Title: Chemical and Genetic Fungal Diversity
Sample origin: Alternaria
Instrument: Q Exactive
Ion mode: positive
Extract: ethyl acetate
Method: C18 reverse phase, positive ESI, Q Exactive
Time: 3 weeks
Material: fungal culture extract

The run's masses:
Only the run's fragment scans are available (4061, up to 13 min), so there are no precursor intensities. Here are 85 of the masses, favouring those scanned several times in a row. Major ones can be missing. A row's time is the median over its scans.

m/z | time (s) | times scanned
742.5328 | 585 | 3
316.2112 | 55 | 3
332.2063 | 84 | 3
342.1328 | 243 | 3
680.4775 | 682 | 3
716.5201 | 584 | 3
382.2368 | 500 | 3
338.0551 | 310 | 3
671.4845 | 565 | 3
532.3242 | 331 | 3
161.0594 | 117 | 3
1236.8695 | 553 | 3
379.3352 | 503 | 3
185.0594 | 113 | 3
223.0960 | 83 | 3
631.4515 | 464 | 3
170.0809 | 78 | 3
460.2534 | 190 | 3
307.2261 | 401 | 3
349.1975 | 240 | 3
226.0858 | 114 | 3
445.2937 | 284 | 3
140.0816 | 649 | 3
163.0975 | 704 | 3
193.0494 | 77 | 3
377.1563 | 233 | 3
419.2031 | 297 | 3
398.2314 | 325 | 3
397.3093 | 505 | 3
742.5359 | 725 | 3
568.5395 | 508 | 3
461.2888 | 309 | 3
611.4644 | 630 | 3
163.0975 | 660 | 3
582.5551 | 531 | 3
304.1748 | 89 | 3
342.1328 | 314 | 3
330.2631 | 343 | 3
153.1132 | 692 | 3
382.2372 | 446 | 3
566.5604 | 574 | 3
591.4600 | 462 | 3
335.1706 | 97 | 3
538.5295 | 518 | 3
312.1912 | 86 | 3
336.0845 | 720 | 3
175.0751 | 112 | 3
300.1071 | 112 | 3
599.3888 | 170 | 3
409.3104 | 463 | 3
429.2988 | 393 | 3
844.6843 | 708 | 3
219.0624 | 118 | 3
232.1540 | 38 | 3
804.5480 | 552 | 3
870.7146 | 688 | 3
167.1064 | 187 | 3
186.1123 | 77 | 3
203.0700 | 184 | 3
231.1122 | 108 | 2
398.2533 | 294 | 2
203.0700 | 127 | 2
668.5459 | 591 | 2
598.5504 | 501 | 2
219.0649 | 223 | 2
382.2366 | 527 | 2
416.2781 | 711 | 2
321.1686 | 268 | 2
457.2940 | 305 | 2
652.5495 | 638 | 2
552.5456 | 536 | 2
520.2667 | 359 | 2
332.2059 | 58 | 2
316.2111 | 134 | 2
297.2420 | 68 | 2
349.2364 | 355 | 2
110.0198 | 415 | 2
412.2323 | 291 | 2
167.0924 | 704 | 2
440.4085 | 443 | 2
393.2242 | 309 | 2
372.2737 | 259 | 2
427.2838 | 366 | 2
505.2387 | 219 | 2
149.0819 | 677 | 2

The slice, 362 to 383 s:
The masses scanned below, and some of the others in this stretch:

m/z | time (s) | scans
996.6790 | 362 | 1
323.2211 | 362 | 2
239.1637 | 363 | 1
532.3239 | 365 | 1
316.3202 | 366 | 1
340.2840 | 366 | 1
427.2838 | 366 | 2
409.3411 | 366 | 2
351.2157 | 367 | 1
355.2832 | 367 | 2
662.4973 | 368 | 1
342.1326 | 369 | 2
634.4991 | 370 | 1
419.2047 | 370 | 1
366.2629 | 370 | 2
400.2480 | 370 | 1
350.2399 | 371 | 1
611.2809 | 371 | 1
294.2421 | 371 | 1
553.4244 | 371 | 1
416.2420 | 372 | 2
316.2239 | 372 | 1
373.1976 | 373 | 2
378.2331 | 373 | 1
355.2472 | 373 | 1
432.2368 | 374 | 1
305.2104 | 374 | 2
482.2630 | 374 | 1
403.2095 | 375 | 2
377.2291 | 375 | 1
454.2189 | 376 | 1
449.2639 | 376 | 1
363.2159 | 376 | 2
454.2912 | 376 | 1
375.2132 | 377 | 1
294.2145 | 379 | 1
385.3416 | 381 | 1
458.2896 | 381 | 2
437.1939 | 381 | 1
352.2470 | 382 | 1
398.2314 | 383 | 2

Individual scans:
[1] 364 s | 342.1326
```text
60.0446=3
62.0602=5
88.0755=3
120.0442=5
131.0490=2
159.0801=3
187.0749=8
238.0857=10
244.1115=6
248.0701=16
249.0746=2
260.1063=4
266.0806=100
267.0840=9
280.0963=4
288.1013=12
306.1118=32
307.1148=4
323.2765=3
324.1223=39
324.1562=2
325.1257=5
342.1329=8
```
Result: Composition C19H20NO5+; not identified further.
Peak assignments:
- m/z 342.1329 precursor
- m/z 324.1223 C19H18NO4+ (H2O lost)
- m/z 306.1118 C19H16NO3+ (2 H2O lost)
- m/z 288.1013 C19H14NO2+ (3 H2O lost)
- m/z 266.0806 C16H12NO3+ (C3H8O2 lost)
- m/z 248.0701 C16H10NO2+
- m/z 244.1115 C18H14N+
- m/z 238.0857 C15H12NO2+ (C4H8O3 lost)
- m/z 187.0749 C12H11O2+ (C7H9NO3 lost)
- m/z 120.0442 C7H6NO+
- m/z 62.0602 C2H8NO+

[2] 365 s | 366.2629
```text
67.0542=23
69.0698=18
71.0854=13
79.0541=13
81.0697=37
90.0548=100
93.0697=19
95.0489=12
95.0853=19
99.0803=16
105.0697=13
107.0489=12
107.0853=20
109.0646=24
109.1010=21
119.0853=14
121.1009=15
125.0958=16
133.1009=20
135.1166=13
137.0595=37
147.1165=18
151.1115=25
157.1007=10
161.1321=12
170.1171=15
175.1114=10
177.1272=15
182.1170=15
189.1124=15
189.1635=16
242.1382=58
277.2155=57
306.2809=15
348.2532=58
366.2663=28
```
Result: Tentatively the lipid FA 18:3;O amide of alanine (C21H35NO4, [M+H]+).
Peak assignments:
- m/z 366.2663 precursor
- m/z 348.2532 C21H34NO3+ (H2O lost)
- m/z 277.2155 C18H29O2+ (C3H7NO2 lost)
- m/z 242.1382 C12H20NO4+ (C9H16 lost)
- m/z 189.1635 C14H21+ (C7H15NO4 lost)
- m/z 189.1124 C9H17O4+ (C12H19N lost)
- m/z 182.1170 C10H16NO2+ (C11H20O2 lost)
- m/z 177.1272 C12H17O+ (C9H19NO3 lost)
- m/z 175.1114 C12H15O+ (C9H21NO3 lost)
- m/z 170.1171 C9H16NO2+ (C12H20O2 lost)
- m/z 161.1321 C12H17+
- m/z 157.1007 C12H13+
- m/z 151.1115 C10H15O+
- m/z 147.1165 C11H15+
- m/z 137.0595 C8H9O2+
- m/z 135.1166 C10H15+
- m/z 133.1009 C10H13+
- m/z 125.0958 C8H13O+
- m/z 119.0853 C9H11+
- m/z 109.1010 C8H13+
- m/z 109.0646 C7H9O+
- m/z 107.0853 C8H11+
- m/z 107.0489 C7H7O+
- m/z 105.0697 C8H9+
- m/z 99.0803 C6H11O+
- m/z 95.0853 C7H11+
- m/z 95.0489 C6H7O+
- m/z 93.0697 C7H9+
- m/z 90.0548 C3H8NO2+
- m/z 81.0697 C6H9+
- m/z 79.0541 C6H7+
- m/z 71.0854 C5H11+
- m/z 69.0698 C5H9+
- m/z 67.0542 C5H7+

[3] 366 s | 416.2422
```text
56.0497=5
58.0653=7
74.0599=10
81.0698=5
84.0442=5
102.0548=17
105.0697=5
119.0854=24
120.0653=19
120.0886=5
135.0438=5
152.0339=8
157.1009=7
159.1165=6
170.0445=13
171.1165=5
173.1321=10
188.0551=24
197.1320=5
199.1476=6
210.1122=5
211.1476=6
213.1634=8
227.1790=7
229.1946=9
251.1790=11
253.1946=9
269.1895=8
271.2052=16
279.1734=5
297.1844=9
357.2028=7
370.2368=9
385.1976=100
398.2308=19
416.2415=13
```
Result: Ion C24H34NO5+, likely [M+H]+ of C24H33NO5; structure open. A better scan would help confirm this.
Peak assignments:
- m/z 416.2415 precursor
- m/z 398.2308 C24H32NO4+ (H2O lost)
- m/z 370.2368 C23H32NO3+ (CH2O2 lost)
- m/z 297.1844 C20H25O2+ (C4H9NO3 lost)
- m/z 279.1734 C20H23O+ (C4H11NO4 lost)
- m/z 271.2052 C19H27O+ (C5H7NO4 lost)
- m/z 269.1895 C19H25O+ (C5H9NO4 lost)
- m/z 253.1946 C19H25+ (C5H9NO5 lost)
- m/z 251.1790 C19H23+ (C5H11NO5 lost)
- m/z 229.1946 C17H25+ (C7H9NO5 lost)
- m/z 227.1790 C17H23+ (C7H11NO5 lost)
- m/z 213.1634 C16H21+
- m/z 211.1476 C16H19+
- m/z 210.1122 C11H16NO3+
- m/z 199.1476 C15H19+
- m/z 197.1320 C15H17+
- m/z 188.0551 C7H10NO5+
- m/z 173.1321 C13H17+
- m/z 171.1165 C13H15+
- m/z 170.0445 C7H8NO4+
- m/z 159.1165 C12H15+
- m/z 157.1009 C12H13+
- m/z 152.0339 C7H6NO3+
- m/z 135.0438 C8H7O2+
- m/z 120.0653 C4H10NO3+
- m/z 119.0854 C9H11+
- m/z 105.0697 C8H9+
- m/z 102.0548 C4H8NO2+
- m/z 84.0442 C4H6NO+
- m/z 81.0698 C6H9+
- m/z 74.0599 C3H8NO+
- m/z 58.0653 C3H8N+
- m/z 56.0497 C3H6N+

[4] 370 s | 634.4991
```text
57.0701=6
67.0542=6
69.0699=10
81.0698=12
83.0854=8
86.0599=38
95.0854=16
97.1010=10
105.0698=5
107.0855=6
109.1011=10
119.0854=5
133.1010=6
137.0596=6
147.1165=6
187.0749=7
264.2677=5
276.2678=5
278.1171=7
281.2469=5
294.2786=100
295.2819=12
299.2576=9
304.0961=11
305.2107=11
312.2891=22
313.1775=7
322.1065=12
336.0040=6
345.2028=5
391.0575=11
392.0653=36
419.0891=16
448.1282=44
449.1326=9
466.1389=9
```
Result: Fragments with one fitting formula: 147.1165 C11H15+, 137.0596 C8H9O2+, 133.1010 C10H13+, 109.1011 C8H13+, 107.0855 C8H11+, 105.0698 C8H9+, 97.1010 C7H13+, 95.0854 C7H11+, 86.0599 C4H8NO+, 83.0854 C6H11+, 81.0698 C6H9+, 69.0699 C5H9+, 67.0542 C5H7+, 57.0701 C4H9+.

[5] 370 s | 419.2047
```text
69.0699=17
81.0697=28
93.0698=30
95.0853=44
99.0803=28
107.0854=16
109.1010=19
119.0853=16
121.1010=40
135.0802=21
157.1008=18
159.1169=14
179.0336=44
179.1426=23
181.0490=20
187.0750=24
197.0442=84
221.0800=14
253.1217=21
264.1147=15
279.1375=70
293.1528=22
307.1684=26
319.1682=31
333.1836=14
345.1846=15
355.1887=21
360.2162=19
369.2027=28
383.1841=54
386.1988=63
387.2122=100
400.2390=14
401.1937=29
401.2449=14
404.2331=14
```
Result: Tentative composition C23H31O7+.
Peak assignments:
- m/z 383.1841 C23H27O5+ (2 H2O lost)
- m/z 355.1887 C22H27O4+ (CH2O2 + H2O lost)
- m/z 319.1682 C22H23O2+
- m/z 307.1684 C21H23O2+
- m/z 293.1528 C20H21O2+
- m/z 253.1217 C17H17O2+ (C6H14O5 lost)
- m/z 221.0800 C12H13O4+ (C11H18O3 lost)
- m/z 197.0442 C9H9O5+
- m/z 187.0750 C12H11O2+
- m/z 181.0490 C9H9O4+
- m/z 179.1426 C12H19O+
- m/z 179.0336 C9H7O4+
- m/z 159.1169 C12H15+
- m/z 157.1008 C12H13+
- m/z 135.0802 C9H11O+
- m/z 119.0853 C9H11+
- m/z 109.1010 C8H13+
- m/z 107.0854 C8H11+
- m/z 99.0803 C6H11O+
- m/z 95.0853 C7H11+
- m/z 93.0698 C7H9+
- m/z 81.0697 C6H9+
- m/z 69.0699 C5H9+

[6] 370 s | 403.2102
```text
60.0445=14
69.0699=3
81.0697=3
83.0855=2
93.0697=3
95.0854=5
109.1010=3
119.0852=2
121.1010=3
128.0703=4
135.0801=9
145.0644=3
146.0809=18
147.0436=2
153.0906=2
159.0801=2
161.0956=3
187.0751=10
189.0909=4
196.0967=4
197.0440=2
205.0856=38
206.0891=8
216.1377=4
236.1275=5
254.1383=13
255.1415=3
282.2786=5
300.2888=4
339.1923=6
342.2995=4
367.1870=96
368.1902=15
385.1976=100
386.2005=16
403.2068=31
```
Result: Composition C23H31O6+; not identified further. A better scan would help confirm this.

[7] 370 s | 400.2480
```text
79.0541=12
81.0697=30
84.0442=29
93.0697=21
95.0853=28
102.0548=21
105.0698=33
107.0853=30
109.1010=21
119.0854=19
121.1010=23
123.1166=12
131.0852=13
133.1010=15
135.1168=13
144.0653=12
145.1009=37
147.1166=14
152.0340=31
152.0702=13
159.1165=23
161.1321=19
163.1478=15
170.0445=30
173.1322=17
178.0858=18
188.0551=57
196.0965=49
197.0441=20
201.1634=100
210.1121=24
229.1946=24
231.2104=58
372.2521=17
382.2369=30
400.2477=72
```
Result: [M+H]+ of C24H33NO4, probably Altersetin, CC=CC=CC1C=CC2CC(C)CCC2C1(C)C(O)=C1C(=O)NC(C(C)O)C1=O. Class: Pyrrolines.
Peak assignments:
- m/z 400.2477 precursor
- m/z 382.2369 C24H32NO3+ (H2O lost)
- m/z 372.2521 C23H34NO3+ (CO lost)
- m/z 231.2104 C17H27+ (C7H7NO4 lost)
- m/z 229.1946 C17H25+ (C7H9NO4 lost)
- m/z 210.1121 C11H16NO3+ (C13H18O lost)
- m/z 201.1634 C15H21+ (C9H13NO4 lost)
- m/z 196.0965 C10H14NO3+
- m/z 178.0858 C10H12NO2+
- m/z 173.1322 C13H17+
- m/z 170.0445 C7H8NO4+
- m/z 163.1478 C12H19+
- m/z 161.1321 C12H17+
- m/z 159.1165 C12H15+
- m/z 152.0702 C8H10NO2+
- m/z 152.0340 C7H6NO3+
- m/z 147.1166 C11H15+
- m/z 145.1009 C11H13+
- m/z 144.0653 C6H10NO3+
- m/z 135.1168 C10H15+
- m/z 133.1010 C10H13+
- m/z 131.0852 C10H11+
- m/z 123.1166 C9H15+
- m/z 119.0854 C9H11+
- m/z 109.1010 C8H13+
- m/z 107.0853 C8H11+
- m/z 105.0698 C8H9+
- m/z 102.0548 C4H8NO2+
- m/z 95.0853 C7H11+
- m/z 93.0697 C7H9+
- m/z 84.0442 C4H6NO+
- m/z 81.0697 C6H9+
- m/z 79.0541 C6H7+
Candidates for C24H33NO4 [M+H]+, with the chance of each:
- Altersetin, CC=CC=CC1C=CC2CC(C)CCC2C1(C)C(O)=C1C(=O)NC(C(C)O)C1=O 78%
- CC=CC=CC1C=CC2CC(C)CCC2C1(C)C(O)=C1C(=O)C(CO)N(C)C1=O 10%
- not listed 12%

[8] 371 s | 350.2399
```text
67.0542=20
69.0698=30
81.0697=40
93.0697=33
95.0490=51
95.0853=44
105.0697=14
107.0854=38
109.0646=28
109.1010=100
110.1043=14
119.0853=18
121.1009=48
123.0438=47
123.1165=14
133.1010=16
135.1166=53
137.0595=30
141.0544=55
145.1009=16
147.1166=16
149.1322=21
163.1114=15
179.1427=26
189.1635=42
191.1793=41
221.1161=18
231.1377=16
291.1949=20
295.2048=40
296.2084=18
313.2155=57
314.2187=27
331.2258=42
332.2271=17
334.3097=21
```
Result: Ion C21H33O4+, likely [M+H]+ of C21H32O4; structure open. What was isolated is the M+1 isotope of that ion.

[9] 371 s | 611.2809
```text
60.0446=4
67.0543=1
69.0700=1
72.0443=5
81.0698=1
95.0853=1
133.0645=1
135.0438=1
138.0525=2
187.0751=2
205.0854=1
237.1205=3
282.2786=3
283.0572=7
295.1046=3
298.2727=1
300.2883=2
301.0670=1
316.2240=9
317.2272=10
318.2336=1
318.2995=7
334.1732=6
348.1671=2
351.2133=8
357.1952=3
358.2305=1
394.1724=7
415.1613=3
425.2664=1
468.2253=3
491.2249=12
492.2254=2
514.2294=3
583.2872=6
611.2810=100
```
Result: Tentative composition C33H40N4NaO6+. This ion alone may not settle the call.
Peak assignments:
- m/z 611.2810 precursor
- m/z 583.2872 C32H40N4NaO5+ (CO lost)
- m/z 514.2294 C28H33N3NaO5+ (C5H7NO lost)
- m/z 491.2249 C25H32N4NaO5+ (C8H8O lost)
- m/z 468.2253 C27H31N3NaO3+ (C6H9NO3 lost)
- m/z 394.1724 C20H25N3NaO4+
- m/z 357.1952 C24H25N2O+
- m/z 351.2133 C18H32NaO5+
- m/z 348.1671 C19H23N3NaO2+
- m/z 334.1732 C15H25N3NaO4+
- m/z 318.2336 C24H30+•
- m/z 316.2240 C18H31NNaO2+
- m/z 301.0670 C14H14NaO6+
- m/z 295.1046 C15H16N2NaO3+
- m/z 283.0572 C14H12NaO5+
- m/z 237.1205 C10H18N2NaO3+
- m/z 205.0854 C12H13O3+
- m/z 187.0751 C12H11O2+
- m/z 138.0525 C5H9NNaO2+
- m/z 135.0438 C8H7O2+
- m/z 133.0645 C9H9O+
- m/z 95.0853 C7H11+
- m/z 81.0698 C6H9+
- m/z 72.0443 C3H6NO+
- m/z 69.0700 C5H9+
- m/z 67.0543 C5H7+
- m/z 60.0446 C2H6NO+

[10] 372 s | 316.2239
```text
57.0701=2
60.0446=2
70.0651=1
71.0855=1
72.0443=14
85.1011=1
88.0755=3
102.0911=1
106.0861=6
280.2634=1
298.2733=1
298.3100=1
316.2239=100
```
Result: Tentatively the lipid FA 18:3;O amide (C18H31NO2, [M+Na]+). This ion alone may not settle the call.
Peak assignments:
- m/z 316.2239 precursor
- m/z 106.0861 C4H12NO2+
- m/z 88.0755 C4H10NO+
- m/z 85.1011 C6H13+
- m/z 72.0443 C3H6NO+
- m/z 71.0855 C5H11+
- m/z 70.0651 C4H8N+
- m/z 60.0446 C2H6NO+
- m/z 57.0701 C4H9+

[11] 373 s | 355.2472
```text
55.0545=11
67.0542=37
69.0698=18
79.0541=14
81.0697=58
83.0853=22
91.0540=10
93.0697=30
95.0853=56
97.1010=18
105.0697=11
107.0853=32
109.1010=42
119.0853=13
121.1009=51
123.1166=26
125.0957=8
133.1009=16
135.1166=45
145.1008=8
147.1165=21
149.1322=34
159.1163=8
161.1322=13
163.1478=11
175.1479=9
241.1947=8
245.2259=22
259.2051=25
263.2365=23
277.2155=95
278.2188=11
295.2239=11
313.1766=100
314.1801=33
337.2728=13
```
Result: Ion C20H35O5+, likely [M+H]+ of C20H34O5; structure open.
Peak assignments:
- m/z 277.2155 C18H29O2+ (C2H6O3 lost)
- m/z 263.2365 C18H31O+ (C2H4O4 lost)
- m/z 259.2051 C18H27O+
- m/z 245.2259 C18H29+ (C2H6O5 lost)
- m/z 241.1947 C18H25+
- m/z 175.1479 C13H19+ (C7H16O5 lost)
- m/z 163.1478 C12H19+ (C8H16O5 lost)
- m/z 161.1322 C12H17+ (C8H18O5 lost)
- m/z 159.1163 C12H15+
- m/z 149.1322 C11H17+
- m/z 147.1165 C11H15+
- m/z 145.1008 C11H13+
- m/z 135.1166 C10H15+
- m/z 133.1009 C10H13+
- m/z 125.0957 C8H13O+
- m/z 123.1166 C9H15+
- m/z 119.0853 C9H11+
- m/z 109.1010 C8H13+
- m/z 107.0853 C8H11+
- m/z 105.0697 C8H9+
- m/z 97.1010 C7H13+
- m/z 95.0853 C7H11+
- m/z 93.0697 C7H9+
- m/z 91.0540 C7H7+
- m/z 83.0853 C6H11+
- m/z 81.0697 C6H9+
- m/z 79.0541 C6H7+
- m/z 69.0698 C5H9+
- m/z 67.0542 C5H7+
- m/z 55.0545 C4H7+

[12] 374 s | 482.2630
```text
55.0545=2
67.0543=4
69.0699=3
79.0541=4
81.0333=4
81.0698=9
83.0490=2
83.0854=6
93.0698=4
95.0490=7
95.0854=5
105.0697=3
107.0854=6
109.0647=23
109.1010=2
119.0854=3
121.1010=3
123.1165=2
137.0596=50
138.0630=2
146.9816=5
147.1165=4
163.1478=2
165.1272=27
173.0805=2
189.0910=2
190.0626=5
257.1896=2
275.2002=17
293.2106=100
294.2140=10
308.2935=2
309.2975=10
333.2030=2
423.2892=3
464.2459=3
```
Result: Tentative composition C23H42NNaO6P+. This ion alone may not settle the call.
Peak assignments:
- m/z 293.2106 C18H29O3+ (C5H13NNaO3P lost)
- m/z 275.2002 C18H27O2+
- m/z 165.1272 C11H17O+
- m/z 147.1165 C11H15+
- m/z 146.9816 C2H5NaO4P+
- m/z 137.0596 C8H9O2+
- m/z 109.0647 C7H9O+
- m/z 107.0854 C8H11+
- m/z 95.0854 C7H11+
- m/z 95.0490 C6H7O+
- m/z 83.0854 C6H11+
- m/z 81.0698 C6H9+
- m/z 67.0543 C5H7+

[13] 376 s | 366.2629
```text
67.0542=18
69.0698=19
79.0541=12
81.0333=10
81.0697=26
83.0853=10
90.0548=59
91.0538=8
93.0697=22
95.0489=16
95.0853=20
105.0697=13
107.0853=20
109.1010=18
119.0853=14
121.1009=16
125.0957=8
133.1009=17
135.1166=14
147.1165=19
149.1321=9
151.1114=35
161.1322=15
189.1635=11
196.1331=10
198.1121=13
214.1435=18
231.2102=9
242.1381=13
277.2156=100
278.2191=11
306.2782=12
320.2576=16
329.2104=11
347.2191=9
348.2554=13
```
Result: Ion C21H36NO4+, likely [M+H]+ of C21H35NO4; structure open. Class: Carboxylic acids and derivatives.
Peak assignments:
- m/z 320.2576 C20H34NO2+ (CH2O2 lost)
- m/z 277.2156 C18H29O2+ (C3H7NO2 lost)
- m/z 242.1381 C12H20NO4+ (C9H16 lost)
- m/z 231.2102 C17H27+ (C4H9NO4 lost)
- m/z 214.1435 C11H20NO3+ (C10H16O lost)
- m/z 198.1121 C10H16NO3+ (C11H20O lost)
- m/z 196.1331 C11H18NO2+ (C10H18O2 lost)
- m/z 189.1635 C14H21+ (C7H15NO4 lost)
- m/z 161.1322 C12H17+
- m/z 151.1114 C10H15O+
- m/z 149.1321 C11H17+
- m/z 147.1165 C11H15+
- m/z 135.1166 C10H15+
- m/z 133.1009 C10H13+
- m/z 125.0957 C8H13O+
- m/z 119.0853 C9H11+
- m/z 109.1010 C8H13+
- m/z 107.0853 C8H11+
- m/z 105.0697 C8H9+
- m/z 95.0853 C7H11+
- m/z 95.0489 C6H7O+
- m/z 93.0697 C7H9+
- m/z 91.0538 C7H7+
- m/z 90.0548 C3H8NO2+
- m/z 83.0853 C6H11+
- m/z 81.0697 C6H9+
- m/z 81.0333 C5H5O+
- m/z 79.0541 C6H7+
- m/z 69.0698 C5H9+
- m/z 67.0542 C5H7+

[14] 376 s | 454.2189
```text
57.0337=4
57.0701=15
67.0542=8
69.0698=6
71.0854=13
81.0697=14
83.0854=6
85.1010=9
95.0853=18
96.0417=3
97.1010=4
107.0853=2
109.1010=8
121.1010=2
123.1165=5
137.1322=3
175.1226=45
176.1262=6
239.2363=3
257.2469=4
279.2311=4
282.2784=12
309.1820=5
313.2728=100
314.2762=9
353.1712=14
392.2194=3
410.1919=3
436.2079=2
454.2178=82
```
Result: Composition C24H33NNaO6+; not identified further. A better scan would help confirm this. Much of the strong signal is not assigned to this ion.

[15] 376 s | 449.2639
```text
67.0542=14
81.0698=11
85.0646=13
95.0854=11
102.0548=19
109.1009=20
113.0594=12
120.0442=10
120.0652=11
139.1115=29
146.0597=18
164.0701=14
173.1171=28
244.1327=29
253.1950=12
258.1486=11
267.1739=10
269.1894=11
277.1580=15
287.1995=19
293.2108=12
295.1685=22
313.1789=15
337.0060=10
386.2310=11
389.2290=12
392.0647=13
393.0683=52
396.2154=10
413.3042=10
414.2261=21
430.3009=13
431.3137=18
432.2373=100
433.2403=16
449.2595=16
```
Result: Tentative composition C24H37N2O6+.
Peak assignments:
- m/z 449.2595 precursor
- m/z 432.2373 C24H34NO6+ (NH3 lost)
- m/z 414.2261 C24H32NO5+ (H2O + NH3 lost)
- m/z 396.2154 C24H30NO4+ (2 H2O + NH3 lost)
- m/z 386.2310 C23H32NO4+ (CH5NO2 lost)
- m/z 313.1789 C20H25O3+ (C4H12N2O3 lost)
- m/z 293.2108 C18H29O3+ (C6H8N2O3 lost)
- m/z 287.1995 C19H27O2+ (C5H10N2O4 lost)
- m/z 269.1894 C19H25O+ (C5H12N2O5 lost)
- m/z 267.1739 C19H23O+ (C5H14N2O5 lost)
- m/z 258.1486 C16H20NO2+ (C8H17NO4 lost)
- m/z 253.1950 C19H25+ (C5H12N2O6 lost)
- m/z 244.1327 C15H18NO2+
- m/z 173.1171 C9H17O3+
- m/z 164.0701 C9H10NO2+
- m/z 146.0597 C9H8NO+
- m/z 139.1115 C9H15O+
- m/z 120.0652 C4H10NO3+
- m/z 120.0442 C7H6NO+
- m/z 113.0594 C6H9O2+
- m/z 109.1009 C8H13+
- m/z 102.0548 C4H8NO2+
- m/z 95.0854 C7H11+
- m/z 85.0646 C5H9O+
- m/z 81.0698 C6H9+
- m/z 67.0542 C5H7+

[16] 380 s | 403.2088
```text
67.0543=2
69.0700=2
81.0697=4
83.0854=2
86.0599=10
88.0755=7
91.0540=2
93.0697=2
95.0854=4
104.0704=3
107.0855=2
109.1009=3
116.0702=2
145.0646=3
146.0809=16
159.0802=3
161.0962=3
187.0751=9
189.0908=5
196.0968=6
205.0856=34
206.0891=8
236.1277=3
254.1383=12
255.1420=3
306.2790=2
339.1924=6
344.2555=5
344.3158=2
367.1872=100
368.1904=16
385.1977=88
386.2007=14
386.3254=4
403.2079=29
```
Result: Tentative composition C21H32NaO6+.
Peak assignments:
- m/z 403.2079 precursor
- m/z 385.1977 C21H30NaO5+ (H2O lost)
- m/z 339.1924 C20H28NaO3+ (CH2O2 + H2O lost)
- m/z 205.0856 C12H13O3+ (C9H19NaO3 lost)
- m/z 189.0908 C12H13O2+
- m/z 187.0751 C12H11O2+
- m/z 81.0697 C6H9+

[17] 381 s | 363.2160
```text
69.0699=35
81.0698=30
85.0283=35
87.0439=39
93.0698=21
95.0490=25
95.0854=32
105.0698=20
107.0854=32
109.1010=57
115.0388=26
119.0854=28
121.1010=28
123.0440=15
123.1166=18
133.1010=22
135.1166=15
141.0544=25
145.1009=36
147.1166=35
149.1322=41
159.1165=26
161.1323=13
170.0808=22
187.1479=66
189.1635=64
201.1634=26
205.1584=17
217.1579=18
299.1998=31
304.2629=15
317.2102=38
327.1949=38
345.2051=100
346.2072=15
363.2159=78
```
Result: Ion C21H31O5+, likely [M+H]+ of C21H30O5; structure open.
Peak assignments:
- m/z 363.2159 precursor
- m/z 345.2051 C21H29O4+ (H2O lost)
- m/z 327.1949 C21H27O3+ (2 H2O lost)
- m/z 317.2102 C20H29O3+ (CH2O2 lost)
- m/z 299.1998 C20H27O2+ (CH2O2 + H2O lost)
- m/z 217.1579 C15H21O+ (C6H10O4 lost)
- m/z 205.1584 C14H21O+ (C7H10O4 lost)
- m/z 201.1634 C15H21+ (C6H10O5 lost)
- m/z 189.1635 C14H21+ (C7H10O5 lost)
- m/z 187.1479 C14H19+ (C7H12O5 lost)
- m/z 161.1323 C12H17+
- m/z 159.1165 C12H15+
- m/z 149.1322 C11H17+
- m/z 147.1166 C11H15+
- m/z 145.1009 C11H13+
- m/z 141.0544 C7H9O3+
- m/z 135.1166 C10H15+
- m/z 133.1010 C10H13+
- m/z 123.1166 C9H15+
- m/z 123.0440 C7H7O2+
- m/z 119.0854 C9H11+
- m/z 115.0388 C5H7O3+
- m/z 109.1010 C8H13+
- m/z 107.0854 C8H11+
- m/z 105.0698 C8H9+
- m/z 95.0854 C7H11+
- m/z 95.0490 C6H7O+
- m/z 93.0698 C7H9+
- m/z 87.0439 C4H7O2+
- m/z 85.0283 C4H5O2+
- m/z 81.0698 C6H9+
- m/z 69.0699 C5H9+

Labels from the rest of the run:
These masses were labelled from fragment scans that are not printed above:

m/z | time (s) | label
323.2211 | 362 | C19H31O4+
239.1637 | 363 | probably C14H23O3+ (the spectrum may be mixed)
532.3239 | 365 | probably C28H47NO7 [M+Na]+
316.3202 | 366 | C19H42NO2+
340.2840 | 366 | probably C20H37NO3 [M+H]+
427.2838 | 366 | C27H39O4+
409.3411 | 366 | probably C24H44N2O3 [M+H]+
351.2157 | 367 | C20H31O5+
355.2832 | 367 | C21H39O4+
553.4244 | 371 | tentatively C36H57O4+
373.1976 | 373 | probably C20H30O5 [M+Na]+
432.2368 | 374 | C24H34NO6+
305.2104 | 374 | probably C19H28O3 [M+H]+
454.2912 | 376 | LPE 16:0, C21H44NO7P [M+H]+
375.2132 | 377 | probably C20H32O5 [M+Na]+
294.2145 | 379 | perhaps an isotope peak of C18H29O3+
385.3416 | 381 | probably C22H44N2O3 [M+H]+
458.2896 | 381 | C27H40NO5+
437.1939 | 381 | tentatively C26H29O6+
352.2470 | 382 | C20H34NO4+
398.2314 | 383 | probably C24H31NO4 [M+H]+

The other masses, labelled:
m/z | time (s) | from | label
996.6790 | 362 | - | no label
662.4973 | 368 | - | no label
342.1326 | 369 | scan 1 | C19H20NO5+
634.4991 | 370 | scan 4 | no label
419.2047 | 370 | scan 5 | tentatively C23H31O7+
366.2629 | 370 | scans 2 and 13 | tentatively FA 18:3;O amide of alanine, C21H35NO4 [M+H]+
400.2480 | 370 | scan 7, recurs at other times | likely Altersetin, C24H33NO4 [M+H]+ (perhaps background, or a peak's tail)
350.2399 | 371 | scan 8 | perhaps an isotope peak of C21H33O4+
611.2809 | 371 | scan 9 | tentatively C33H40N4NaO6+
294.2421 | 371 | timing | probably [M+H]+ of the molecule that gives 316.2239 (tentatively FA 18:3;O amide)
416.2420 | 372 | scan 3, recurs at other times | probably C24H33NO5 [M+H]+ (perhaps background, or a peak's tail)
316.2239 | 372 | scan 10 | tentatively FA 18:3;O amide, C18H31NO2 [M+Na]+
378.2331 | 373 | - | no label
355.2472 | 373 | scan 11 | probably C20H34O5 [M+H]+
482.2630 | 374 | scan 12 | tentatively C23H42NNaO6P+
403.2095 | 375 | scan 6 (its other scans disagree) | probably C23H31O6+
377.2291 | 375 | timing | probably [M+Na]+ of the molecule that gives 355.2472 (C20H34O5)
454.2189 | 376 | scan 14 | probably C24H33NNaO6+ (the spectrum may be mixed)
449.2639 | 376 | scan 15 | tentatively C24H37N2O6+
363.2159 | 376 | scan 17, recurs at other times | probably C21H30O5 [M+H]+ (perhaps background, or a peak's tail)

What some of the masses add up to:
- At 372 s, 2 masses probably come from one molecule, tentatively FA 18:3;O amide (C18H31NO2): 316.2239 [M+Na]+ and 294.2421 [M+H]+.
- At 373 s, 2 masses probably come from one molecule, C20H34O5: 355.2472 [M+H]+ and 377.2291 [M+Na]+.